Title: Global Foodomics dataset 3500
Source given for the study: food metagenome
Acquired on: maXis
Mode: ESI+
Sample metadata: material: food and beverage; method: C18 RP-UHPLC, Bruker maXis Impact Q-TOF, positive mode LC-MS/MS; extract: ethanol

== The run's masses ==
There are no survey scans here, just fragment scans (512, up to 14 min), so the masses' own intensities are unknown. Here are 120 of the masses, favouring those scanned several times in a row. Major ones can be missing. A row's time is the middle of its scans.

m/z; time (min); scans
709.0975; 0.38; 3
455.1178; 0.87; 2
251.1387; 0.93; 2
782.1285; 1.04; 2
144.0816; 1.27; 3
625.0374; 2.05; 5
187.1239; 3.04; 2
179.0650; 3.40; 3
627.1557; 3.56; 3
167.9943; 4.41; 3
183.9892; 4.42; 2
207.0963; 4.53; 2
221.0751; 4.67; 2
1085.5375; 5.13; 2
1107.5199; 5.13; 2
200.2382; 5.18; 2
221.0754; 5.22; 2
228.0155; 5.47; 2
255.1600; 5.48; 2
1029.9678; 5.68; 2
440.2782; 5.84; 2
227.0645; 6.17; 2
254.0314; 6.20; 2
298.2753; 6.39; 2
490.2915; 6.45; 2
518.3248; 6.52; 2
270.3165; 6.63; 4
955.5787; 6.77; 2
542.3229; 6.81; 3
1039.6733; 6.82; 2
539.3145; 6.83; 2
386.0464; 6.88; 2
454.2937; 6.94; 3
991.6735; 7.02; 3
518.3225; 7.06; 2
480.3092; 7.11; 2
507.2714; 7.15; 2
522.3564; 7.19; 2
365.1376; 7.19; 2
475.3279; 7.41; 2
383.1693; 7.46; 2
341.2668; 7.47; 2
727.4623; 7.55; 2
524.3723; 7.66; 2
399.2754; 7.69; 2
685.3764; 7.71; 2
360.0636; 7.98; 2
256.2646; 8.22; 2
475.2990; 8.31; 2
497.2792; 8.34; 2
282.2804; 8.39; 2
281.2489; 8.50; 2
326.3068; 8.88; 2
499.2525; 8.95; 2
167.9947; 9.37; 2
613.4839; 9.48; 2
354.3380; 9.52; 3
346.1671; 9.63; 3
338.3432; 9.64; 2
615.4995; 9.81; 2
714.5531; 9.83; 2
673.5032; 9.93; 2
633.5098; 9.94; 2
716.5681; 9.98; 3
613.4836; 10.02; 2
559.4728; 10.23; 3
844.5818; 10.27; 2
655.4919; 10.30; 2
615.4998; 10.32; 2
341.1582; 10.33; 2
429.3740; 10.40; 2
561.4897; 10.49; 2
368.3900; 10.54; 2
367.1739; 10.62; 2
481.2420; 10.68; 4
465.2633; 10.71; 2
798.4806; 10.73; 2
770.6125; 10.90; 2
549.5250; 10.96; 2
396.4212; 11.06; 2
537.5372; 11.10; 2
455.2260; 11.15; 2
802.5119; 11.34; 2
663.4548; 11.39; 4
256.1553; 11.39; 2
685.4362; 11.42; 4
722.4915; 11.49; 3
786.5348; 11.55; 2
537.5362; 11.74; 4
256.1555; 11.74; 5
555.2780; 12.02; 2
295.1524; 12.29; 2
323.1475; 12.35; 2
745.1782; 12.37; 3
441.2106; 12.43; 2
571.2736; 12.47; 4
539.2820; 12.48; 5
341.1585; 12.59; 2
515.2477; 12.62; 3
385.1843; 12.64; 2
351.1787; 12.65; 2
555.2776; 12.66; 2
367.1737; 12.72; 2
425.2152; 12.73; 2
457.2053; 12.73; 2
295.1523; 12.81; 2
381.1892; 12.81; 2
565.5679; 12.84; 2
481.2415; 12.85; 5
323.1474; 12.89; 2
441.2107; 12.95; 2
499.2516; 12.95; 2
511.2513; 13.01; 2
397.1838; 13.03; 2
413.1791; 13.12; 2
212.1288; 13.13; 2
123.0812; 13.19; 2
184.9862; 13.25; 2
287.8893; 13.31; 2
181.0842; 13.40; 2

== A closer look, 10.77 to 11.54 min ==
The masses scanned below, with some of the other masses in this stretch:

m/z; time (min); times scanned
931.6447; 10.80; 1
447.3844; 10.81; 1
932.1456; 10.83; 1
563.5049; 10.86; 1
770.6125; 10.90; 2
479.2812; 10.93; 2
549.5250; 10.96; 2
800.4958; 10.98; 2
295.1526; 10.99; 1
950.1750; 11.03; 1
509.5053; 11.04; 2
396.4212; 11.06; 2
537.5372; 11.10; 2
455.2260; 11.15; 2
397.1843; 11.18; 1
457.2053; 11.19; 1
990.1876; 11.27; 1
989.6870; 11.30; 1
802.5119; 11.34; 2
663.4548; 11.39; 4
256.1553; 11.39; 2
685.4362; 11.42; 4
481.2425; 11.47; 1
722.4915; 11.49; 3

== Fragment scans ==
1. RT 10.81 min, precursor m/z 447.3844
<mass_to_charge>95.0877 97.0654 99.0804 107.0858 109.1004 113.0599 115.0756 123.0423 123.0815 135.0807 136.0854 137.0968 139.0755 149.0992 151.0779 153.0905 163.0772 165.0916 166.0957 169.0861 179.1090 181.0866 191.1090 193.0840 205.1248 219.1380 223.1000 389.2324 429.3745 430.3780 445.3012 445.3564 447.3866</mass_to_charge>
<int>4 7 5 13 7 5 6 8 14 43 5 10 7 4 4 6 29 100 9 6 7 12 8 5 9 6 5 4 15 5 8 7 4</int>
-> Composition C29H51O3+; not identified further.

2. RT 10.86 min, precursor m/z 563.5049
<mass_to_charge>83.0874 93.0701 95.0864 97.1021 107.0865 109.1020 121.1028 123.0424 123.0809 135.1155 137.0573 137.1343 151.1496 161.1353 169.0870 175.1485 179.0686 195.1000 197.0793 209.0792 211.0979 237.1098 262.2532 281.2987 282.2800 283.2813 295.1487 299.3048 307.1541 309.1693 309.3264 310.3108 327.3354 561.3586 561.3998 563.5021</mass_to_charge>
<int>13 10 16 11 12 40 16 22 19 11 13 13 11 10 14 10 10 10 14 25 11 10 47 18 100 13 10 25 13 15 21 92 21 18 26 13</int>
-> By mass alone: 137.1343 C10H17+, 121.1028 C9H13+, 109.1020 C8H13+, 95.0864 C7H11+, 83.0874 C6H11+.

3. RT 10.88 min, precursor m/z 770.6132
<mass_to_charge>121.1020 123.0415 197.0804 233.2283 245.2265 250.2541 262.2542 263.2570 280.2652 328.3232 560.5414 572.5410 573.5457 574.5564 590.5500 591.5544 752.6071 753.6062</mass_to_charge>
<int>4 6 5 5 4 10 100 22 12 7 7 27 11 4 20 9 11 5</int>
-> Lipid HexCer 38:2;O3 (C44H83NO9, [M+H]+); chains and positions are not fixed.

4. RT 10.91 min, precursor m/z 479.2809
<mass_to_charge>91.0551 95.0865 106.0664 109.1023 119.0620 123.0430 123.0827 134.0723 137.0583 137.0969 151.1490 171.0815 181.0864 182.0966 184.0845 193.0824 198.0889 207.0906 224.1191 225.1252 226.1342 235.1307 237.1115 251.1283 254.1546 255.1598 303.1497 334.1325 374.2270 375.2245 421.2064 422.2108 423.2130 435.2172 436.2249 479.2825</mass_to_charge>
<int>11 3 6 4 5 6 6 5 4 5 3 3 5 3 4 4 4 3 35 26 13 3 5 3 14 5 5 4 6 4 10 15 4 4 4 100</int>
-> By mass alone: 151.1490 C11H19+, 109.1023 C8H13+, 106.0664 C7H8N+, 95.0865 C7H11+, 91.0551 C7H7+. Commonly read as 91.0551 (benzyl or tropylium), though other structures fit.

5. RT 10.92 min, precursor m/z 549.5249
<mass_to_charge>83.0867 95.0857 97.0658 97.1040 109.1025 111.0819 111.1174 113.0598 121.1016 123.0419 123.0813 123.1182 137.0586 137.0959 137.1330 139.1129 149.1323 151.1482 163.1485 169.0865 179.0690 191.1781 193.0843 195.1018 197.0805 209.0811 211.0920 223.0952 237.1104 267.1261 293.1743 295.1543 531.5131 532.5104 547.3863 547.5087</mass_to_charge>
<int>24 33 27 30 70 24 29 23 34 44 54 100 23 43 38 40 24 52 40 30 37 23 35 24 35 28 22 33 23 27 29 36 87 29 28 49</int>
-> By mass alone: 137.1330 C10H17+, 123.1182 C9H15+, 121.1016 C9H13+, 109.1025 C8H13+, 95.0857 C7H11+.

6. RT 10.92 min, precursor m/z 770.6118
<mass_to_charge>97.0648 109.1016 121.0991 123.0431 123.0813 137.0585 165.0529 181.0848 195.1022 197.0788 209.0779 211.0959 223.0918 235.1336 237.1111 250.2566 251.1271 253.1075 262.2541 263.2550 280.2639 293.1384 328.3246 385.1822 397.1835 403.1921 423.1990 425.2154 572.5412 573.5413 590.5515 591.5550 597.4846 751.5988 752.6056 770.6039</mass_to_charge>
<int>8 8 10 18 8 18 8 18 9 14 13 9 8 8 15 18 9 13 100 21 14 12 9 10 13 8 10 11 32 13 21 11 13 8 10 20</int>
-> Likely the lipid HexCer 38:2;O3 (C44H83NO9, [M+H]+).

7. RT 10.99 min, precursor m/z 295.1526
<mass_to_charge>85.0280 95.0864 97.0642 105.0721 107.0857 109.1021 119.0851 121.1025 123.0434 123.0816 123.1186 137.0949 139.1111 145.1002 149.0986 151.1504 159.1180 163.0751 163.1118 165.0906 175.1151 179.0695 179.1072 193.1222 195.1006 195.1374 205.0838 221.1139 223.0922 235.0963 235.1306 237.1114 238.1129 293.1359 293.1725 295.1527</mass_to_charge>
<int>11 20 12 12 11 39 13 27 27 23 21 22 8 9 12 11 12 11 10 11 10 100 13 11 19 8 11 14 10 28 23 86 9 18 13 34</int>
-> Tentative composition C16H23O5+. This spectrum alone may not be enough to confirm it.

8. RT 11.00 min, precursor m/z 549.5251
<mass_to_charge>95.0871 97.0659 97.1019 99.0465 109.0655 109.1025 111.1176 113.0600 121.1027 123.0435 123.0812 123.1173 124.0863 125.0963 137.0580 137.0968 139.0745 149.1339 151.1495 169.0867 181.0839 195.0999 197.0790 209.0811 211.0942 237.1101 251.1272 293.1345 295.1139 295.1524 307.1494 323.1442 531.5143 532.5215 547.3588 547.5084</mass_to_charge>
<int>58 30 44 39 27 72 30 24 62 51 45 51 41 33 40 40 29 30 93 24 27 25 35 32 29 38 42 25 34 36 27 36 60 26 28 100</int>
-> The ion is best explained as C36H69O3+.

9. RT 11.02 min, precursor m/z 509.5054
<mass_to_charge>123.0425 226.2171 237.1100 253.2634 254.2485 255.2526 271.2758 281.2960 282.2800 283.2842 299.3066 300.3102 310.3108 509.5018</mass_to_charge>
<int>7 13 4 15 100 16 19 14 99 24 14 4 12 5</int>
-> C32H65N2O2+; most likely C32H64N2O2 as [M+H]+. No structure assigned.
Structure candidates for C32H64N2O2 [M+H]+, most likely first: 0.50 N-[2-(tetradecanoylamino)ethyl]hexadecanamide, CCCCCCCCCCCCCCCC(=O)NCCNC(=O)CCCCCCCCCCCCC | 0.50 other

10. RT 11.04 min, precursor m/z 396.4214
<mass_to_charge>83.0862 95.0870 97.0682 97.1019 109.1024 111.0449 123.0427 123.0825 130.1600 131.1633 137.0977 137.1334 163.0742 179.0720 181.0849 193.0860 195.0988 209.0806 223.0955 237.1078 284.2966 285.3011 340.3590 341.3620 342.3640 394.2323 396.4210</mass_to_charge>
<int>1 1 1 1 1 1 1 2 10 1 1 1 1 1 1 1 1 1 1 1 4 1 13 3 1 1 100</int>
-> C26H54NO+; most likely C26H53NO as [M+H]+. No structure assigned.
Structure candidates for C26H53NO [M+H]+, most likely first: 0.24 N,N-dibutyloctadecanamide, CCCCCCCCCCCCCCCCCC(=O)N(CCCC)CCCC | 0.21 N,N-bis(2-methylpropyl)octadecanamide, CCCCCCCCCCCCCCCCCC(=O)N(CC(C)C)CC(C)C | 0.04 N,N-di(butan-2-yl)octadecanamide, CCCCCCCCCCCCCCCCCC(=O)N(C(C)CC)C(C)CC | 0.51 other

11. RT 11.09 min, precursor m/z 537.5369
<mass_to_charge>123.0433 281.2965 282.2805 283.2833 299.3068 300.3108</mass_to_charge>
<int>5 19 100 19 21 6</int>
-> [M+H]+ of C34H68N2O2; a weak lead is N-[2-(hexadecanoylamino)ethyl]hexadecanamide, CCCCCCCCCCCCCCCC(=O)NCCNC(=O)CCCCCCCCCCCCCCC or something close to it.

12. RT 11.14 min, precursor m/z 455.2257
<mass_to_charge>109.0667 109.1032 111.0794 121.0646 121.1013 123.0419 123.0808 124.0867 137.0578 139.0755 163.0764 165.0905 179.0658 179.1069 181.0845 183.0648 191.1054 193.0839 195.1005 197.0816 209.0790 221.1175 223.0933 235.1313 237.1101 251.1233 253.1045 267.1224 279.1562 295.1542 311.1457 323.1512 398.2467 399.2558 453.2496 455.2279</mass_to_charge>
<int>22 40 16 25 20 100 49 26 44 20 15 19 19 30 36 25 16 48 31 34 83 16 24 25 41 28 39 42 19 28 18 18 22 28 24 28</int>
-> Tentative composition C21H36NaO9+. A better scan would help confirm this.

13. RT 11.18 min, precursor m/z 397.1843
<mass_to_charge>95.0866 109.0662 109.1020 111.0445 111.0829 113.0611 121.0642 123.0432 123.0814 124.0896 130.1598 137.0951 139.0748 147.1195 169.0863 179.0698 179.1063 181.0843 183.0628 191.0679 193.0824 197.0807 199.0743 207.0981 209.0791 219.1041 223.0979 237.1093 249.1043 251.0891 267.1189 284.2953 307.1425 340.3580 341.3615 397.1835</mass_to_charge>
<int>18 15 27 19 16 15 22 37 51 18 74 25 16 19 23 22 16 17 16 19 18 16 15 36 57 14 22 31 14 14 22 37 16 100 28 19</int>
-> Tentative composition C18H30NaO8+. This spectrum alone may not be enough to confirm it.

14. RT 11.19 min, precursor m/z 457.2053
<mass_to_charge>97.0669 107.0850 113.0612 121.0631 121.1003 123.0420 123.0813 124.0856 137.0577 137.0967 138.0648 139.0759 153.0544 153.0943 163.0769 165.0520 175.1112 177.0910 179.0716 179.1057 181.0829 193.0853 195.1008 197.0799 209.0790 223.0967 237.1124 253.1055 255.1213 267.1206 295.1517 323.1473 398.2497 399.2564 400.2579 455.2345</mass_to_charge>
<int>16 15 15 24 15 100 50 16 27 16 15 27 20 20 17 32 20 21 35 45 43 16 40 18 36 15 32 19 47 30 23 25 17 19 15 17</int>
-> Tentative composition C20H34NaO10+. This spectrum alone may not be enough to confirm it.

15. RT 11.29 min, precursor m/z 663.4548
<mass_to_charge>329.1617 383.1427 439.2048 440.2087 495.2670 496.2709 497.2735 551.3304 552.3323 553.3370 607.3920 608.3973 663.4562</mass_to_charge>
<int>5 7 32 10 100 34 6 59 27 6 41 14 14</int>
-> Level 2: Tris(2,4-di-tert-butylphenyl)phosphate | C42H63O4P | [M+H]+ | C(C)(C)(C)c1cc(C(C)(C)C)ccc1OP(=O)(Oc1ccc(C(C)(C)C)cc1C(C)(C)C)Oc1ccc(C(C)(C)C)cc1C(C)(C)C

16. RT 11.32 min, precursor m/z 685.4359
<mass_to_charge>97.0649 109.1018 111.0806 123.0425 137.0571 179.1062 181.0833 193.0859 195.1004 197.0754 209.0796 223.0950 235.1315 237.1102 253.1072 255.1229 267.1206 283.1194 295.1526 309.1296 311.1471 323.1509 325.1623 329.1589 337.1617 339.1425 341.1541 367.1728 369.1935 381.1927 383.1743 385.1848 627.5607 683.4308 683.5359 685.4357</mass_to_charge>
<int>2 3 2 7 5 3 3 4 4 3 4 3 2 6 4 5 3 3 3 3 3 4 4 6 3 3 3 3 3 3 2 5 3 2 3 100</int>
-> Appears at about the same time as scan 15, and the two masses fit one molecule, C42H63O4P, as [M+H]+ there and [M+Na]+ here. The ion is then C42H63NaO4P+.

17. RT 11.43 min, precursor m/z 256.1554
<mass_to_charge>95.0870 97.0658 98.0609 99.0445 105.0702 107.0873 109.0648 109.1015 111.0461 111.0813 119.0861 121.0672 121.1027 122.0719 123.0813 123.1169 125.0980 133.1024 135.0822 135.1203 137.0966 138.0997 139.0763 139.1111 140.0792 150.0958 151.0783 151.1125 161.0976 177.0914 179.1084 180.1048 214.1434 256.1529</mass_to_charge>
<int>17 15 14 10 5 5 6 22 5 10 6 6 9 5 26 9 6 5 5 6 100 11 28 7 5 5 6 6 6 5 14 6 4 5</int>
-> Composition C13H22NO4+; not identified further.

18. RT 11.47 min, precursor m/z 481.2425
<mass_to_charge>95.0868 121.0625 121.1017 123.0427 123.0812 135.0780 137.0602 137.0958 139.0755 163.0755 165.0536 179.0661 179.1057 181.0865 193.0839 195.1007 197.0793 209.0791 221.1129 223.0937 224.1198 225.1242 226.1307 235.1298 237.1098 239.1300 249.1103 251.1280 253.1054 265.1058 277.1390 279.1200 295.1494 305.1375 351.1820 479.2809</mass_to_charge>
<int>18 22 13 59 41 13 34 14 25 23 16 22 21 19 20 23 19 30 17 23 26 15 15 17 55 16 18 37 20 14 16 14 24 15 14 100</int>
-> By mass alone: 121.1017 C9H13+, 95.0868 C7H11+.

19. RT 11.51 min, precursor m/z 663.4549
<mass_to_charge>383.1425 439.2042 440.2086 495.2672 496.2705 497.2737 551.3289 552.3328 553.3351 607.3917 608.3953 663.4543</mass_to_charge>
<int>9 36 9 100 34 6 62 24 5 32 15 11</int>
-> [M+H]+ of Tris(2,4-di-tert-butylphenyl)phosphate (C42H63O4P); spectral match. CC(C)(C)c1ccc(OP(=O)(Oc2ccc(C(C)(C)C)cc2C(C)(C)C)Oc2ccc(C(C)(C)C)cc2C(C)(C)C)c(C(C)(C)C)c1 A positional isomer or stereoisomer could give the same spectrum.

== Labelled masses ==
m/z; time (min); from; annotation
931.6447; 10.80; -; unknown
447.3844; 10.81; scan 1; C29H51O3+
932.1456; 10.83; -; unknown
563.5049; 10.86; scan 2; unknown
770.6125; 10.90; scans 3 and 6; HexCer 38:2;O3, C44H83NO9 [M+H]+
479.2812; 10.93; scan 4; unknown
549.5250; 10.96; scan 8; C36H69O3+
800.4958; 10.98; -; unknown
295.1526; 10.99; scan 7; tentatively C16H23O5+
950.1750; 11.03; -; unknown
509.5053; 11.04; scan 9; probably C32H64N2O2 [M+H]+
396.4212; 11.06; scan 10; probably C26H53NO [M+H]+
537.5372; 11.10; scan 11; tentatively N-[2-(hexadecanoylamino)ethyl]hexadecanamide or an isomer, C34H68N2O2 [M+H]+, usually a lab contaminant
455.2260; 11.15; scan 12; tentatively C21H36NaO9+
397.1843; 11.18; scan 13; tentatively C18H30NaO8+
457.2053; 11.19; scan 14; tentatively C20H34NaO10+
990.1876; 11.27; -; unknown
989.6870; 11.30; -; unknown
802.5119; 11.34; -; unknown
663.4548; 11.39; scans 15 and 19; putatively Tris(2,4-di-tert-butylphenyl)phosphate, C42H63O4P [M+H]+, usually a lab contaminant
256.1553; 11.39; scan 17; C13H22NO4+
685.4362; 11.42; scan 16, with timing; probably [M+Na]+ of the molecule that gives 663.4548 (putatively Tris(2,4-di-tert-butylphenyl)phosphate), usually a lab contaminant
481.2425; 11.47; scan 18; unknown
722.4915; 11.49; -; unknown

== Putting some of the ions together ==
- At 11.39 min, 2 masses probably come from one molecule, putatively Tris(2,4-di-tert-butylphenyl)phosphate (C42H63O4P), usually a lab contaminant: 663.4548 [M+H]+ and 685.4362 [M+Na]+.